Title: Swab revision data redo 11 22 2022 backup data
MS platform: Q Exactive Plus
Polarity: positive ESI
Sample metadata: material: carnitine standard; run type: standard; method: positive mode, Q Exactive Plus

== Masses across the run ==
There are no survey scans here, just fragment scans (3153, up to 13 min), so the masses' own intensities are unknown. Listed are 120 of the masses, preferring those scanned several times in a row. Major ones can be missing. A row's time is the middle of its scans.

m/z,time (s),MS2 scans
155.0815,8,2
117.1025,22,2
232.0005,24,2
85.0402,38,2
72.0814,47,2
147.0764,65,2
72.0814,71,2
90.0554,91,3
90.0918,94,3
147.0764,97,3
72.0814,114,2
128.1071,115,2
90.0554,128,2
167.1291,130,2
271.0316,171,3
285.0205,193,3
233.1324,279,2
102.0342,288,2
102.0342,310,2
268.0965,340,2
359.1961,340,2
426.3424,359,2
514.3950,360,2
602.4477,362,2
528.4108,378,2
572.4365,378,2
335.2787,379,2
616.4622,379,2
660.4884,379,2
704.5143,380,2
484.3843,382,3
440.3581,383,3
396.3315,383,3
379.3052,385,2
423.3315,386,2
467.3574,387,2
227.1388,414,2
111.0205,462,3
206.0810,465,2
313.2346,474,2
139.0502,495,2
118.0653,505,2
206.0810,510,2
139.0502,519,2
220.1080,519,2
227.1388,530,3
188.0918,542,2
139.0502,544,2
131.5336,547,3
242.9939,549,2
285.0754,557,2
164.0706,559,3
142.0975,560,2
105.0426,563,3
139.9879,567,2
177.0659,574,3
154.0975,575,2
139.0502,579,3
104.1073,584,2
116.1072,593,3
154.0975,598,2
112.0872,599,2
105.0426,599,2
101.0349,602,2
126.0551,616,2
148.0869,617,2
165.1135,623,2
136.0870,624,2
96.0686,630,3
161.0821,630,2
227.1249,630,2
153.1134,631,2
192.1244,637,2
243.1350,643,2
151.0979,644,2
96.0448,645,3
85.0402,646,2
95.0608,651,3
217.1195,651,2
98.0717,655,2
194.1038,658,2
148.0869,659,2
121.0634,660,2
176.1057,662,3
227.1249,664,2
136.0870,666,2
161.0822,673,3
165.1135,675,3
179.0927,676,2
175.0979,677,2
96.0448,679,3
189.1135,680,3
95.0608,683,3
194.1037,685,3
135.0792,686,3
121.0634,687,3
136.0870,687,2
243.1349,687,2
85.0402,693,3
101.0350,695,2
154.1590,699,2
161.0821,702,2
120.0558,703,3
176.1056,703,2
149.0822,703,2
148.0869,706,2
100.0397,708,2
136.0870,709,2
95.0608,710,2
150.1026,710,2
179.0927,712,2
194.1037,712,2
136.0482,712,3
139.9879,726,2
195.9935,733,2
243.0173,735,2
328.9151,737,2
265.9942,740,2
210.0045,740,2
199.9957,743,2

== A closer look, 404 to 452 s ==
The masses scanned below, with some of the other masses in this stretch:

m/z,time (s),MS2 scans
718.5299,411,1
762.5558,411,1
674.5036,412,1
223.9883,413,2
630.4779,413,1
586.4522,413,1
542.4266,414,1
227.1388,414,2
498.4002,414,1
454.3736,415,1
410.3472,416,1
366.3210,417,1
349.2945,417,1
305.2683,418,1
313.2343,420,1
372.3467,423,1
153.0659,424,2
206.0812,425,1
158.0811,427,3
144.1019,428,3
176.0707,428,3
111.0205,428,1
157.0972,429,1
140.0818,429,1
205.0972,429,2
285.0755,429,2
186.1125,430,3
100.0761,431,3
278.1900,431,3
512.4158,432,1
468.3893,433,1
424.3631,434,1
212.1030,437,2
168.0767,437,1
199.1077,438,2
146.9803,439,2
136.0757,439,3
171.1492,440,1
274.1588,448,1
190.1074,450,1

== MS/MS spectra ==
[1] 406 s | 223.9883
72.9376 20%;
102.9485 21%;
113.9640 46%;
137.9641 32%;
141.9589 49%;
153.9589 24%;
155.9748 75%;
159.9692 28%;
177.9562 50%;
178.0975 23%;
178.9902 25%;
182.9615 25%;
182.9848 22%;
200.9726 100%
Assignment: Reads as inorganic or metal-containing ion. Confidence 0.80.

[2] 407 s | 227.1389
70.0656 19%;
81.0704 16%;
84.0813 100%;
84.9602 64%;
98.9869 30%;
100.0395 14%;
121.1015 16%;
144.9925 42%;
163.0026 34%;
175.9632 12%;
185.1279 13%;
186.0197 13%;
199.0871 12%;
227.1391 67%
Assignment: Best ion formula, uncertain: C11H19N2O3+.

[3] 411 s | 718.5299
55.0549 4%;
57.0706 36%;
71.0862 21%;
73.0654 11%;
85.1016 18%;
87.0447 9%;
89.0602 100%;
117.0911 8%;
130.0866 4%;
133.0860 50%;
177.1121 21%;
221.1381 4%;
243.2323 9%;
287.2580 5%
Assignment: Ion C35H76NO13+, likely [M+NH4]+ of C35H72O13; structure open. Confidence 0.99. Class: Organooxygen compounds.
Annotated peaks: 57.0706 = C4H9+ | 71.0862 = C5H11+ | 73.0654 = C4H9O+ | 85.1016 = C6H13+ | 87.0447 = C4H7O2+ | 89.0602 = C4H9O2+ | 117.0911 = C6H13O2+ | 133.0860 = C6H13O3+ | 177.1121 = C8H17O4+ | 221.1381 = C10H21O5+ | 243.2323 = C15H31O2+ | 287.2580 = C17H35O3+
Chance of each structure for C35H72O13 [M+NH4]+: CCCCCCCCCCCOCCOCCOCCOCCOCCOCCOCCOCCOCCOCCOCCOCCO, p=0.48 | other, p=0.52

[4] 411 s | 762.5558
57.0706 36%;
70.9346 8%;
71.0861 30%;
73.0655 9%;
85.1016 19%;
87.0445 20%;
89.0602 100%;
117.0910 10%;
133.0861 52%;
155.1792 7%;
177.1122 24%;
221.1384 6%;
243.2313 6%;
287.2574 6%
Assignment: Ion C37H80NO14+, likely [M+NH4]+ of C37H76O14; structure open. Confidence 0.87. Class: Organooxygen compounds.
Annotated peaks: 57.0706 = C4H9+ | 71.0861 = C5H11+ | 73.0655 = C4H9O+ | 85.1016 = C6H13+ | 87.0445 = C4H7O2+ | 89.0602 = C4H9O2+ | 117.0910 = C6H13O2+ | 133.0861 = C6H13O3+ | 155.1792 = C11H23+ | 177.1122 = C8H17O4+ | 221.1384 = C10H21O5+ | 243.2313 = C15H31O2+ | 287.2574 = C17H35O3+
Chance of each structure for C37H76O14 [M+NH4]+: CCCCCCCCCCCOCCOCCOCCOCCOCCOCCOCCOCCOCCOCCOCCOCCOCCO, p=0.46 | other, p=0.54

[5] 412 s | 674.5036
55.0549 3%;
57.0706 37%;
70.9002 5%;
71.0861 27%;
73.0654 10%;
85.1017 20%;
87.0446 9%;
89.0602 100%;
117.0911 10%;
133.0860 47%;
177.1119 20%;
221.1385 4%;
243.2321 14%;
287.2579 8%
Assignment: [M+NH4]+ of C33H68O12; a weak lead is CCCCCCCCCCCOCCOCCOCCOCCOCCOCCOCCOCCOCCOCCOCCO or something close to it. Confidence 0.65. Class: Organooxygen compounds.
Annotated peaks: 57.0706 = C4H9+ | 71.0861 = C5H11+ | 73.0654 = C4H9O+ | 85.1017 = C6H13+ | 87.0446 = C4H7O2+ | 89.0602 = C4H9O2+ | 117.0911 = C6H13O2+ | 133.0860 = C6H13O3+ | 177.1119 = C8H17O4+ | 243.2321 = C15H31O2+ | 287.2579 = C17H35O3+

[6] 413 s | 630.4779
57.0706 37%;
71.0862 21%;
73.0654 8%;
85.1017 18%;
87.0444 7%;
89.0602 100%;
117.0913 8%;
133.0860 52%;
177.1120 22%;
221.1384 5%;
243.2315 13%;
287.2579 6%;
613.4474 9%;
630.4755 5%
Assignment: [M+NH4]+ of C31H64O11; a weak lead is CCCCCCCCCCCOCCOCCOCCOCCOCCOCCOCCOCCOCCOCCO or something close to it. Confidence 0.60. Class: Organooxygen compounds.
Annotated peaks: 57.0706 = C4H9+ | 71.0862 = C5H11+ | 73.0654 = C4H9O+ | 85.1017 = C6H13+ | 87.0444 = C4H7O2+ | 89.0602 = C4H9O2+ | 117.0913 = C6H13O2+ | 133.0860 = C6H13O3+ | 177.1120 = C8H17O4+ | 221.1384 = C10H21O5+ | 243.2315 = C15H31O2+ | 287.2579 = C17H35O3+ | 630.4755 = C31H68NO11+ precursor

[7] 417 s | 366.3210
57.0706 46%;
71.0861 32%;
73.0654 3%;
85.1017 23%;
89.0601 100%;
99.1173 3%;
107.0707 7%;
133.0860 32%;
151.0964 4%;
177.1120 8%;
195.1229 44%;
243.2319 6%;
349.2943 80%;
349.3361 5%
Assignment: Ion C19H44NO5+, likely [M+NH4]+ of C19H40O5; structure open. Confidence 0.99. Class: Organooxygen compounds.
Annotated peaks: 57.0706 = C4H9+ | 71.0861 = C5H11+ | 85.1017 = C6H13+ | 107.0707 = C4H11O3+ | 195.1229 = C8H19O5+ | 349.2943 = C19H41O5+ loss of NH3
Chance of each structure for C19H40O5 [M+NH4]+: 2-[2-[2-(2-undecoxyethoxy)ethoxy]ethoxy]ethanol, CCCCCCCCCCCOCCOCCOCCOCCO, p=0.50 | 2-[2-[2-[2-(9-methyldecoxy)ethoxy]ethoxy]ethoxy]ethanol, CC(C)CCCCCCCCOCCOCCOCCOCCO, p=0.04 | other, p=0.46

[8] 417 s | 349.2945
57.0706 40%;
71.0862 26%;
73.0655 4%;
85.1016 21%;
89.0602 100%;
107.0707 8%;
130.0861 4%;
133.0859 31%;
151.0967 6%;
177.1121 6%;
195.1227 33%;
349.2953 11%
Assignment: Appears at about the same time as scan 7, and the two masses fit one molecule, C19H40O5, as [M+NH4]+ there and [M+H]+ here. The ion is then C19H41O5+.
Annotated peaks: 57.0706 = C4H9+ | 71.0862 = C5H11+ | 73.0655 = C4H9O+ | 85.1016 = C6H13+ | 107.0707 = C4H11O3+ | 151.0967 = C6H15O4+ | 195.1227 = C8H19O5+ | 349.2953 = C19H41O5+ precursor

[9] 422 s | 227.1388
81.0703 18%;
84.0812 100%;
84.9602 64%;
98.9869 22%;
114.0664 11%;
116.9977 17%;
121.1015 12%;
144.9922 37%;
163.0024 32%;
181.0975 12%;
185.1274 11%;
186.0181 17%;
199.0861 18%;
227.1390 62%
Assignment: Best ion formula, uncertain: C11H19N2O3+. Confidence 0.83.
Annotated peaks: 81.0703 = C6H9+ | 84.0812 = C5H10N+ | 121.1015 = C9H13+ | 181.0975 = C9H13N2O2+ loss of C2H6O | 227.1390 = C11H19N2O3+ precursor

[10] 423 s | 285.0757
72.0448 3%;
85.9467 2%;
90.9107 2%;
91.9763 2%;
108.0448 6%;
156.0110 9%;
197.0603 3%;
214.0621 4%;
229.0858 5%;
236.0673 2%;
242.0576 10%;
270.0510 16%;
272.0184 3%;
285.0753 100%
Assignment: Ion C16H13O5+, likely [M+H]+ of C16H12O5; structure open.

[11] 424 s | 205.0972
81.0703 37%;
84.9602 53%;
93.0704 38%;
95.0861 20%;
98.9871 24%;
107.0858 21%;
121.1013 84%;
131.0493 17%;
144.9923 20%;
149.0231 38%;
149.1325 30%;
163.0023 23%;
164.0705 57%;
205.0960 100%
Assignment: Fragments with one fitting formula: 121.1013 C9H13+, 107.0858 C8H11+, 95.0861 C7H11+, 93.0704 C7H9+, 81.0703 C6H9+.

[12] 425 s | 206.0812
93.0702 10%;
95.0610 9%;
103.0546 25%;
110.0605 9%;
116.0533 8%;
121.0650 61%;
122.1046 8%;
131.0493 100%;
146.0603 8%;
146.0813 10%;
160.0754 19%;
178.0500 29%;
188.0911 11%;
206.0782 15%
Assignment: Composition C11H12NO3+; not identified further. Confidence 0.99.
Annotated peaks: 93.0702 = C7H9+ | 103.0546 = C8H7+ | 110.0605 = C6H8NO+ loss of C5H4O2 | 121.0650 = C8H9O+ loss of C3H3NO2 | 131.0493 = C9H7O+ loss of C2H5NO2 | 146.0603 = C9H8NO+ loss of C2H4O2 | 160.0754 = C10H10NO+ loss of CH2O2 | 178.0500 = C9H8NO3+ loss of C2H4

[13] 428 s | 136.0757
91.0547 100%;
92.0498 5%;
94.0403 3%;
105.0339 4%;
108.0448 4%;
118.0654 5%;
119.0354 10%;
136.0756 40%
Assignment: Composition C8H10NO+; not identified further. Confidence 1.00. Class: Benzene and substituted derivatives.
Annotated peaks: 91.0547 = C7H7+ loss of CH3NO | 92.0498 = C6H6N+ loss of C2H4O | 118.0654 = C8H8N+ loss of H2O | 136.0756 = C8H10NO+ precursor

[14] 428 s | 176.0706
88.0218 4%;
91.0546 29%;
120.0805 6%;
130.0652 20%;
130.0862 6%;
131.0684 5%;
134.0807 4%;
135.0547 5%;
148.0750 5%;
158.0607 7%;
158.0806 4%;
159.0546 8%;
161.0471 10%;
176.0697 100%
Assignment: Composition C10H10NO2+; not identified further. Confidence 1.00.
Annotated peaks: 91.0546 = C7H7+ loss of C3H3NO2 | 120.0805 = C8H10N+ loss of C2O2 | 130.0652 = C9H8N+ loss of CH2O2 | 148.0750 = C9H10NO+ loss of CO | 158.0607 = C10H8NO+ loss of H2O | 161.0471 = C9H7NO2+• | 176.0697 = C10H10NO2+ precursor

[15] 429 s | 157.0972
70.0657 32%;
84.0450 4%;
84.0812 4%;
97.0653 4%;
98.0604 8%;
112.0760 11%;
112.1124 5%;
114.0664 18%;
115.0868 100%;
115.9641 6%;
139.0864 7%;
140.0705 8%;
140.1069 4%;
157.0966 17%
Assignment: Ion C7H13N2O2+, likely [M+H]+ of C7H12N2O2; structure open. Confidence 0.84.
Annotated peaks: 70.0657 = C4H8N+ loss of C3H5NO2 | 84.0450 = C4H6NO+ loss of C3H7NO | 97.0653 = C6H9O+ loss of CH4N2O | 98.0604 = C5H8NO+ loss of C2H5NO | 112.0760 = C6H10NO+ loss of CH3NO | 115.0868 = C5H11N2O+ loss of C2H2O | 139.0864 = C7H11N2O+ loss of H2O | 140.0705 = C7H10NO2+ loss of NH3 | 157.0966 = C7H13N2O2+ precursor

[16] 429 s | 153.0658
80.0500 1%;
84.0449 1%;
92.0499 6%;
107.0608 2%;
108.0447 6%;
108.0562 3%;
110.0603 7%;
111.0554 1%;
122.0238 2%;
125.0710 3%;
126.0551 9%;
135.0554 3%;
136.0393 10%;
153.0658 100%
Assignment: Composition C7H9N2O2+; not identified further. Confidence 1.00.
Annotated peaks: 80.0500 = C5H6N+ loss of C2H3NO2 | 84.0449 = C4H6NO+ loss of C3H3NO | 92.0499 = C6H6N+ loss of CH3NO2 | 107.0608 = C6H7N2+ loss of CH2O2 | 108.0447 = C6H6NO+ loss of CH3NO | 110.0603 = C6H8NO+ loss of HNCO | 111.0554 = C5H7N2O+ loss of C2H2O | 122.0238 = C6H4NO2+ loss of CH5N | 125.0710 = C6H9N2O+ loss of CO | 126.0551 = C6H8NO2+ loss of HCN | 135.0554 = C7H7N2O+ loss of H2O | 136.0393 = C7H6NO2+ loss of NH3 | 153.0658 = C7H9N2O2+ precursor

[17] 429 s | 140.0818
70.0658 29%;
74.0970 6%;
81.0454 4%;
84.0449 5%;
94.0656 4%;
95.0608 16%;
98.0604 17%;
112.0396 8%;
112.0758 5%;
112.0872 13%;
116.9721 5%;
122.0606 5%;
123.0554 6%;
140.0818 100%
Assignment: Composition C6H10N3O+; not identified further. Confidence 0.99.
Annotated peaks: 70.0658 = C4H8N+ loss of C2H2N2O | 81.0454 = C4H5N2+ loss of C2H5NO | 84.0449 = C4H6NO+ loss of C2H4N2 | 95.0608 = C5H7N2+ loss of CH3NO | 98.0604 = C5H8NO+ loss of CH2N2 | 112.0872 = C5H10N3+ loss of CO | 123.0554 = C6H7N2O+ loss of NH3 | 140.0818 = C6H10N3O+ precursor

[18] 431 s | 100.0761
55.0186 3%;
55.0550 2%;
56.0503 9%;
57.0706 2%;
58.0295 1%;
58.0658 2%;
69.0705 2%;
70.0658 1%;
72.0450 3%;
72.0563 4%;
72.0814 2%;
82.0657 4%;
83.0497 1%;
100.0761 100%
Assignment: Composition C5H10NO+; not identified further. Confidence 1.00.
Annotated peaks: 55.0186 = C3H3O+ loss of C2H7N | 55.0550 = C4H7+ loss of CH3NO | 56.0503 = C3H6N+ loss of C2H4O | 57.0706 = C4H9+ loss of HNCO | 58.0295 = C2H4NO+ loss of C3H6 | 58.0658 = C3H8N+ loss of C2H2O | 70.0658 = C4H8N+ loss of CH2O | 72.0450 = C3H6NO+ loss of C2H4 | 72.0814 = C4H10N+ loss of CO | 82.0657 = C5H8N+ loss of H2O | 83.0497 = C5H7O+ loss of NH3 | 100.0761 = C5H10NO+ precursor

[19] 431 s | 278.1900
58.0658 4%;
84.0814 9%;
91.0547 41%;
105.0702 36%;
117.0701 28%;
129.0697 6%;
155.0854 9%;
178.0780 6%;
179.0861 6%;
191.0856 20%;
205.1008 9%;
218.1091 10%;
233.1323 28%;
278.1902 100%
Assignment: [M+H]+, C20H23N, CN(C)CCC=C1c2ccccc2CCc2ccccc21, Amitriptyline [level 2] A positional isomer or stereoisomer could give the same spectrum. (Dibenzocycloheptenes).
Annotated peaks: 58.0658 = C3H8N+ dimethyliminium | 84.0814 = C5H10N+ | 91.0547 = C7H7+ benzyl/tropylium | 105.0702 = C8H9+ | 117.0701 = C9H9+ | 129.0697 = C10H9+ | 155.0854 = C12H11+ | 178.0780 = C14H10+• | 179.0861 = C14H11+ loss of C6H13N | 191.0856 = C15H11+ loss of C5H13N | 205.1008 = C16H13+ loss of C4H11N | 218.1091 = C17H14+• | 233.1323 = C18H17+ loss of C2H7N | 278.1902 = C20H24N+ precursor

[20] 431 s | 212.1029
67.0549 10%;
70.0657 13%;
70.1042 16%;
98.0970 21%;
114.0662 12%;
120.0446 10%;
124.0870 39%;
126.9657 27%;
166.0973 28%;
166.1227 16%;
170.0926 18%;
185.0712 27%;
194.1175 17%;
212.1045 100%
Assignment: Ion C9H14N3O3+, likely [M+H]+ of C9H13N3O3; structure open. Confidence 0.96. Class: Carboxylic acids and derivatives.
Annotated peaks: 67.0549 = C5H7+ | 70.0657 = C4H8N+ | 98.0970 = C6H12N+ | 114.0662 = C4H8N3O+ loss of C5H6O2 | 120.0446 = C7H6NO+ loss of C2H8N2O2 | 124.0870 = C6H10N3+ loss of C3H4O3 | 166.0973 = C8H12N3O+ loss of CH2O2 | 170.0926 = C7H12N3O2+ loss of C2H2O | 212.1045 = C9H14N3O3+ precursor

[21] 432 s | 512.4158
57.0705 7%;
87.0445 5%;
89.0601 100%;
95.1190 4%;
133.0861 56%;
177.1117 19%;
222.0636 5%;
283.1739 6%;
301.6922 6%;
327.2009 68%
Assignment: Ion C26H58NO8+, likely [M+NH4]+ of C26H54O8; structure open. Confidence 0.96. Class: Organooxygen compounds.
Annotated peaks: 57.0705 = C4H9+ | 87.0445 = C4H7O2+ | 89.0601 = C4H9O2+ | 133.0861 = C6H13O3+ | 177.1117 = C8H17O4+ | 327.2009 = C14H31O8+

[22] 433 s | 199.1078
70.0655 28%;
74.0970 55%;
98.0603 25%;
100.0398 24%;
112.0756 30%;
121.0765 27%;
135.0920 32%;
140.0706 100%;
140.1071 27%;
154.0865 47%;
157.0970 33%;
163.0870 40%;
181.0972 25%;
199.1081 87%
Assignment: Composition C9H15N2O3+; not identified further. Confidence 0.99.
Annotated peaks: 70.0655 = C4H8N+ | 74.0970 = C4H12N+ | 98.0603 = C5H8NO+ | 100.0398 = C4H6NO2+ loss of C5H9NO | 112.0756 = C6H10NO+ loss of C3H5NO2 | 121.0765 = C7H9N2+ loss of C2H6O3 | 135.0920 = C8H11N2+ loss of CH2O2 + H2O | 140.0706 = C7H10NO2+ loss of C2H5NO | 140.1071 = C8H14NO+ loss of CHNO2 | 154.0865 = C8H12NO2+ loss of CH3NO | 157.0970 = C7H13N2O2+ loss of C2H2O | 163.0870 = C9H11N2O+ loss of 2 H2O | 181.0972 = C9H13N2O2+ loss of H2O | 199.1081 = C9H15N2O3+ precursor

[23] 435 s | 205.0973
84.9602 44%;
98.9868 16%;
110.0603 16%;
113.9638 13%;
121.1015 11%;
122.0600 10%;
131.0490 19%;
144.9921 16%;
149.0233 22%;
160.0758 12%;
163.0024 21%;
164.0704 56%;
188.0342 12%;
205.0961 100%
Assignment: Composition C11H13N2O2+; not identified further. Confidence 1.00.
Annotated peaks: 110.0603 = C6H8NO+ loss of C5H5NO | 121.1015 = C9H13+ loss of C2N2O2 | 122.0600 = C7H8NO+ loss of C4H5NO | 131.0490 = C9H7O+ loss of C2H6N2O | 160.0758 = C10H10NO+ loss of CH3NO | 164.0704 = C9H10NO2+ loss of C2H3N | 205.0961 = C11H13N2O2+ precursor

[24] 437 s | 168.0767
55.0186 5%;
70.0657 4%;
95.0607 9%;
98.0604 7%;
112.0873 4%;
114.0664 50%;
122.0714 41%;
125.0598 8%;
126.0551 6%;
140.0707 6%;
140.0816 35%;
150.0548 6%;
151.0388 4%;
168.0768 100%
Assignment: Composition C7H10N3O2+; not identified further. Confidence 0.98.
Annotated peaks: 55.0186 = C3H3O+ | 70.0657 = C4H8N+ loss of C3H2N2O2 | 95.0607 = C5H7N2+ loss of C2H3NO2 | 98.0604 = C5H8NO+ loss of C2H2N2O | 112.0873 = C5H10N3+ loss of C2O2 | 114.0664 = C4H8N3O+ loss of C3H2O | 122.0714 = C6H8N3+ loss of CH2O2 | 126.0551 = C6H8NO2+ loss of CH2N2 | 140.0816 = C6H10N3O+ loss of CO | 168.0768 = C7H10N3O2+ precursor

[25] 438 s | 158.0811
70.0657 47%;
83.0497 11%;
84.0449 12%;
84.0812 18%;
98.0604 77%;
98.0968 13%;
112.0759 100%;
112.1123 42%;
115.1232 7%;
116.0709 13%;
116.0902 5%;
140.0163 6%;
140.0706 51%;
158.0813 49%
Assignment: Composition C7H12NO3+; not identified further. Confidence 1.00.
Annotated peaks: 70.0657 = C4H8N+ loss of C3H4O3 | 83.0497 = C5H7O+ loss of C2H5NO2 | 84.0449 = C4H6NO+ loss of C3H6O2 | 84.0812 = C5H10N+ loss of C2H2O3 | 98.0604 = C5H8NO+ loss of C2H4O2 | 112.0759 = C6H10NO+ loss of CH2O2 | 116.0709 = C5H10NO2+ loss of C2H2O | 140.0706 = C7H10NO2+ loss of H2O | 158.0813 = C7H12NO3+ precursor

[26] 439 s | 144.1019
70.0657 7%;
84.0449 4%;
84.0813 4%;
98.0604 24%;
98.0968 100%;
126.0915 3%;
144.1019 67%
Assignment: Composition C7H14NO2+; not identified further. Confidence 1.00.
Annotated peaks: 70.0657 = C4H8N+ loss of C3H6O2 | 98.0604 = C5H8NO+ loss of C2H6O | 98.0968 = C6H12N+ loss of CH2O2 | 144.1019 = C7H14NO2+ precursor

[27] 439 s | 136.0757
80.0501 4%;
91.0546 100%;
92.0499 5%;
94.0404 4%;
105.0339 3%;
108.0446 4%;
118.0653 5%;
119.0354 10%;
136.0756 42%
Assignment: Composition C8H10NO+; not identified further. Confidence 1.00. Class: Benzene and substituted derivatives.
Annotated peaks: 91.0546 = C7H7+ loss of CH3NO | 92.0499 = C6H6N+ loss of C2H4O | 108.0446 = C6H6NO+ loss of C2H4 | 118.0653 = C8H8N+ loss of H2O | 136.0756 = C8H10NO+ precursor

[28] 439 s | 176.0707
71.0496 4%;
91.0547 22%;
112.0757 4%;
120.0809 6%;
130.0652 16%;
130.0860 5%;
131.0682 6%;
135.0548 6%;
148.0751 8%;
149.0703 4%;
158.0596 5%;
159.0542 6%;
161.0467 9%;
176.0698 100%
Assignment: Composition C10H10NO2+; not identified further. Confidence 1.00.
Annotated peaks: 71.0496 = C4H7O+ | 91.0547 = C7H7+ loss of C3H3NO2 | 120.0809 = C8H10N+ loss of C2O2 | 130.0652 = C9H8N+ loss of CH2O2 | 148.0751 = C9H10NO+ loss of CO | 158.0596 = C10H8NO+ loss of H2O | 161.0467 = C9H7NO2+• | 176.0698 = C10H10NO2+ precursor

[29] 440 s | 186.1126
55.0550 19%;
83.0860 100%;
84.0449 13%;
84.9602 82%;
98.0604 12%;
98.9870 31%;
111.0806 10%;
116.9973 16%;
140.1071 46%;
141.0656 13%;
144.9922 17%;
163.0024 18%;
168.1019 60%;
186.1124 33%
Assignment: Ion C9H16NO3+, likely [M+H]+ of C9H15NO3; structure open. Confidence 0.82. Class: Carboxylic acids and derivatives.
Annotated peaks: 55.0550 = C4H7+ | 83.0860 = C6H11+ | 84.0449 = C4H6NO+ | 98.0604 = C5H8NO+ loss of C4H8O2 | 111.0806 = C7H11O+ loss of C2H5NO2 | 140.1071 = C8H14NO+ loss of CH2O2 | 168.1019 = C9H14NO2+ loss of H2O | 186.1124 = C9H16NO3+ precursor

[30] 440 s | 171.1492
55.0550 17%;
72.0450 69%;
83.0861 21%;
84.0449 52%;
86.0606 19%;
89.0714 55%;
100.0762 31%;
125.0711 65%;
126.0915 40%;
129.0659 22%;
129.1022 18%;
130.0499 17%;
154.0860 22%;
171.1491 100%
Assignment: Ion C9H19N2O+, likely [M+H]+ of C9H18N2O; structure open. Confidence 0.90.
Annotated peaks: 55.0550 = C4H7+ | 72.0450 = C3H6NO+ loss of C6H13N | 83.0861 = C6H11+ loss of C3H8N2O | 84.0449 = C4H6NO+ loss of C5H13N | 86.0606 = C4H8NO+ loss of C5H11N | 89.0714 = C3H9N2O+ loss of C6H10 | 100.0762 = C5H10NO+ loss of C4H9N | 126.0915 = C7H12NO+ loss of C2H7N | 129.1022 = C6H13N2O+ loss of C3H6 | 171.1491 = C9H19N2O+ precursor
Chance of each structure for C9H18N2O [M+H]+: 3-Cyclohexyl-1,1-dimethylurea, CN(C)C(=O)NC1CCCCC1, p=0.05 | N-(5-aminopentyl)but-2-enamide, CC=CC(=O)NCCCCCN (in silico), p=0.05 | other, p=0.90

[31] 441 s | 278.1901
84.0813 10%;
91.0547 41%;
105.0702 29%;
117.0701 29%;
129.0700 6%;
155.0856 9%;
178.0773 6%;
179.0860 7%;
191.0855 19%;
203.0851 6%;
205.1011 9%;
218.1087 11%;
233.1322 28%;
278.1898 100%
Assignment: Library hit: Amitriptyline; C20H23N; [M+H]+; CN(C)CCC=C1c2ccccc2CCc2ccccc21. (Benzenoids > Dibenzocycloheptenes).
Annotated peaks: 84.0813 = C5H10N+ | 91.0547 = C7H7+ benzyl/tropylium | 105.0702 = C8H9+ | 117.0701 = C9H9+ | 129.0700 = C10H9+ | 155.0856 = C12H11+ | 178.0773 = C14H10+• | 179.0860 = C14H11+ loss of C6H13N | 191.0855 = C15H11+ loss of C5H13N | 205.1011 = C16H13+ loss of C4H11N | 218.1087 = C17H14+• | 233.1322 = C18H17+ loss of C2H7N | 278.1898 = C20H24N+ precursor

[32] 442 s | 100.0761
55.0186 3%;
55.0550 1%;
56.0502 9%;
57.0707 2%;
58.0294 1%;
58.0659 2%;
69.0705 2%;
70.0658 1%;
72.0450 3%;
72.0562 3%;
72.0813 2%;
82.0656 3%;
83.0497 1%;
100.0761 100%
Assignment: Composition C5H10NO+; not identified further. Confidence 1.00.
Annotated peaks: 55.0186 = C3H3O+ loss of C2H7N | 55.0550 = C4H7+ loss of CH3NO | 56.0502 = C3H6N+ loss of C2H4O | 57.0707 = C4H9+ loss of HNCO | 58.0294 = C2H4NO+ loss of C3H6 | 58.0659 = C3H8N+ loss of C2H2O | 70.0658 = C4H8N+ loss of CH2O | 72.0450 = C3H6NO+ loss of C2H4 | 72.0813 = C4H10N+ loss of CO | 82.0656 = C5H8N+ loss of H2O | 83.0497 = C5H7O+ loss of NH3 | 100.0761 = C5H10NO+ precursor

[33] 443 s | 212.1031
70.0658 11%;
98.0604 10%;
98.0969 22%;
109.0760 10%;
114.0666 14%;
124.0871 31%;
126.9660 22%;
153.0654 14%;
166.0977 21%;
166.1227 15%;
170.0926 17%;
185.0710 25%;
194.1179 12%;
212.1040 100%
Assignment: Ion C9H14N3O3+, likely [M+H]+ of C9H13N3O3; structure open. Confidence 0.96. Class: Carboxylic acids and derivatives.
Annotated peaks: 70.0658 = C4H8N+ | 98.0604 = C5H8NO+ | 98.0969 = C6H12N+ | 109.0760 = C6H9N2+ | 114.0666 = C4H8N3O+ loss of C5H6O2 | 124.0871 = C6H10N3+ loss of C3H4O3 | 153.0654 = C7H9N2O2+ loss of C2H5NO | 166.0977 = C8H12N3O+ loss of CH2O2 | 170.0926 = C7H12N3O2+ loss of C2H2O | 212.1040 = C9H14N3O3+ precursor

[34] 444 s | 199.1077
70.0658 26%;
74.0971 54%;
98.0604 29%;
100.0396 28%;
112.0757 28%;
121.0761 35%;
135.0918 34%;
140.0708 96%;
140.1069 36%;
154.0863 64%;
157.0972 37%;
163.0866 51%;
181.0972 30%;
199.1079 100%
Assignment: Composition C9H15N2O3+; not identified further. Confidence 0.99.
Annotated peaks: 70.0658 = C4H8N+ | 74.0971 = C4H12N+ | 98.0604 = C5H8NO+ | 100.0396 = C4H6NO2+ loss of C5H9NO | 112.0757 = C6H10NO+ loss of C3H5NO2 | 121.0761 = C7H9N2+ loss of C2H6O3 | 135.0918 = C8H11N2+ loss of CH2O2 + H2O | 140.0708 = C7H10NO2+ loss of C2H5NO | 140.1069 = C8H14NO+ loss of CHNO2 | 154.0863 = C8H12NO2+ loss of CH3NO | 157.0972 = C7H13N2O2+ loss of C2H2O | 163.0866 = C9H11N2O+ loss of 2 H2O | 181.0972 = C9H13N2O2+ loss of H2O | 199.1079 = C9H15N2O3+ precursor

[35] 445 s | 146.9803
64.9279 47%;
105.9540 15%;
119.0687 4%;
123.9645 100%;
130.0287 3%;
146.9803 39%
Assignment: Reads as inorganic or metal-containing ion. Confidence 0.80.

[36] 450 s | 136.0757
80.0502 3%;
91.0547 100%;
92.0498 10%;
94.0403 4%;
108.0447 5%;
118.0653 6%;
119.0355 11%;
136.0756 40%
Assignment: Composition C8H10NO+; not identified further. Confidence 1.00. Class: Benzene and substituted derivatives.
Annotated peaks: 91.0547 = C7H7+ loss of CH3NO | 92.0498 = C6H6N+ loss of C2H4O | 108.0447 = C6H6NO+ loss of C2H4 | 118.0653 = C8H8N+ loss of H2O | 136.0756 = C8H10NO+ precursor

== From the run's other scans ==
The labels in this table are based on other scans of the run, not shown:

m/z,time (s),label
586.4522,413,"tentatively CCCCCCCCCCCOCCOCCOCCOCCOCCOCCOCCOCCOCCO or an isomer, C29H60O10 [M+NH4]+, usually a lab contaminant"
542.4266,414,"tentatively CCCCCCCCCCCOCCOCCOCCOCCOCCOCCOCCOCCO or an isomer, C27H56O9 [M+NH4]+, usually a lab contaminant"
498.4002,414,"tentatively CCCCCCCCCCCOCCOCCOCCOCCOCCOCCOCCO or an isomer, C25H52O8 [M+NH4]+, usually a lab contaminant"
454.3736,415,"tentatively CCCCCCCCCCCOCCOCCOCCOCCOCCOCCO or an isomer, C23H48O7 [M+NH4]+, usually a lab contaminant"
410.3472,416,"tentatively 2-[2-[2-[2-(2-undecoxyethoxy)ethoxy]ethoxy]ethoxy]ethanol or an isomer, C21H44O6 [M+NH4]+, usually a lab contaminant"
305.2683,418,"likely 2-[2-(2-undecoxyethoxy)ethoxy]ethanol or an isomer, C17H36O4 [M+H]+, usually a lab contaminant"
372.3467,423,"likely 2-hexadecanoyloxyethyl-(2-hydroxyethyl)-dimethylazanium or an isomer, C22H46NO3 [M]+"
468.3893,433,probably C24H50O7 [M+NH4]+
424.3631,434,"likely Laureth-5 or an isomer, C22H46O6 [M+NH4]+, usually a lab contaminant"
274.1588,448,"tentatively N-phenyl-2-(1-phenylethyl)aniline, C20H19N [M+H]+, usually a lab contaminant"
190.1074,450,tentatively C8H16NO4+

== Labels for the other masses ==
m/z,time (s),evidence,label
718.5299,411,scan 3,"probably C35H72O13 [M+NH4]+, in a PEG-type series, so probably a contaminant"
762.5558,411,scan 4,"probably C37H76O14 [M+NH4]+, in a PEG-type series, so probably a contaminant"
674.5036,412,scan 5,"tentatively CCCCCCCCCCCOCCOCCOCCOCCOCCOCCOCCOCCOCCOCCOCCO or an isomer, C33H68O12 [M+NH4]+, usually a lab contaminant"
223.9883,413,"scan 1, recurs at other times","probably an inorganic or metal-containing ion (perhaps background, or a peak's tail)"
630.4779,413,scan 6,"tentatively CCCCCCCCCCCOCCOCCOCCOCCOCCOCCOCCOCCOCCOCCO or an isomer, C31H64O11 [M+NH4]+, usually a lab contaminant"
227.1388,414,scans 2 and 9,tentatively C11H19N2O3+
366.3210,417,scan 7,"probably C19H40O5 [M+NH4]+, in a PEG-type series, so probably a contaminant"
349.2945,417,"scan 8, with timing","probably [M+H]+ of the molecule that gives 366.3210 (C19H40O5), in a PEG-type series, so probably a contaminant"
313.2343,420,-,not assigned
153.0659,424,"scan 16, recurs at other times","C7H9N2O2+ (perhaps background, or a peak's tail)"
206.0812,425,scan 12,C11H12NO3+
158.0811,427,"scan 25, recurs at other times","C7H12NO3+ (perhaps background, or a peak's tail)"
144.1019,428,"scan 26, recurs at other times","C7H14NO2+ (perhaps background, or a peak's tail)"
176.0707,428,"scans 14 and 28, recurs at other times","C10H10NO2+ (perhaps background, or a peak's tail)"
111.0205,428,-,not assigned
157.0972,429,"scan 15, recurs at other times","probably C7H12N2O2 [M+H]+ (perhaps background, or a peak's tail)"
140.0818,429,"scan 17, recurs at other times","C6H10N3O+ (perhaps background, or a peak's tail)"
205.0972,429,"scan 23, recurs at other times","C11H13N2O2+ (perhaps background, or a peak's tail)"
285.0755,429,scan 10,probably C16H12O5 [M+H]+
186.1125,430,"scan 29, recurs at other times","probably C9H15NO3 [M+H]+ (perhaps background, or a peak's tail)"
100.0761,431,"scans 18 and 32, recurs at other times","C5H10NO+ (perhaps background, or a peak's tail)"
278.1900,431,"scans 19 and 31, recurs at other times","putatively Amitriptyline, C20H23N [M+H]+ (perhaps background, or a peak's tail)"
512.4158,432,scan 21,probably C26H54O8 [M+NH4]+
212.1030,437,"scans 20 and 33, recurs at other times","probably C9H13N3O3 [M+H]+ (perhaps background, or a peak's tail)"
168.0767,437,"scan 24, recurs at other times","C7H10N3O2+ (perhaps background, or a peak's tail)"
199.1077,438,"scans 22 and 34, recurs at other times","C9H15N2O3+ (perhaps background, or a peak's tail)"
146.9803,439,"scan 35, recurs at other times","probably an inorganic or metal-containing ion (perhaps background, or a peak's tail)"
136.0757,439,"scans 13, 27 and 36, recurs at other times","C8H10NO+ (perhaps background, or a peak's tail)"
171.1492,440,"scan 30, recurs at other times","probably C9H18N2O [M+H]+ (perhaps background, or a peak's tail)"

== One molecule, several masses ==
- At 417 s, 2 masses probably come from one molecule, C19H40O5, in a PEG-type series, so probably a contaminant: 366.3210 [M+NH4]+ and 349.2945 [M+H]+.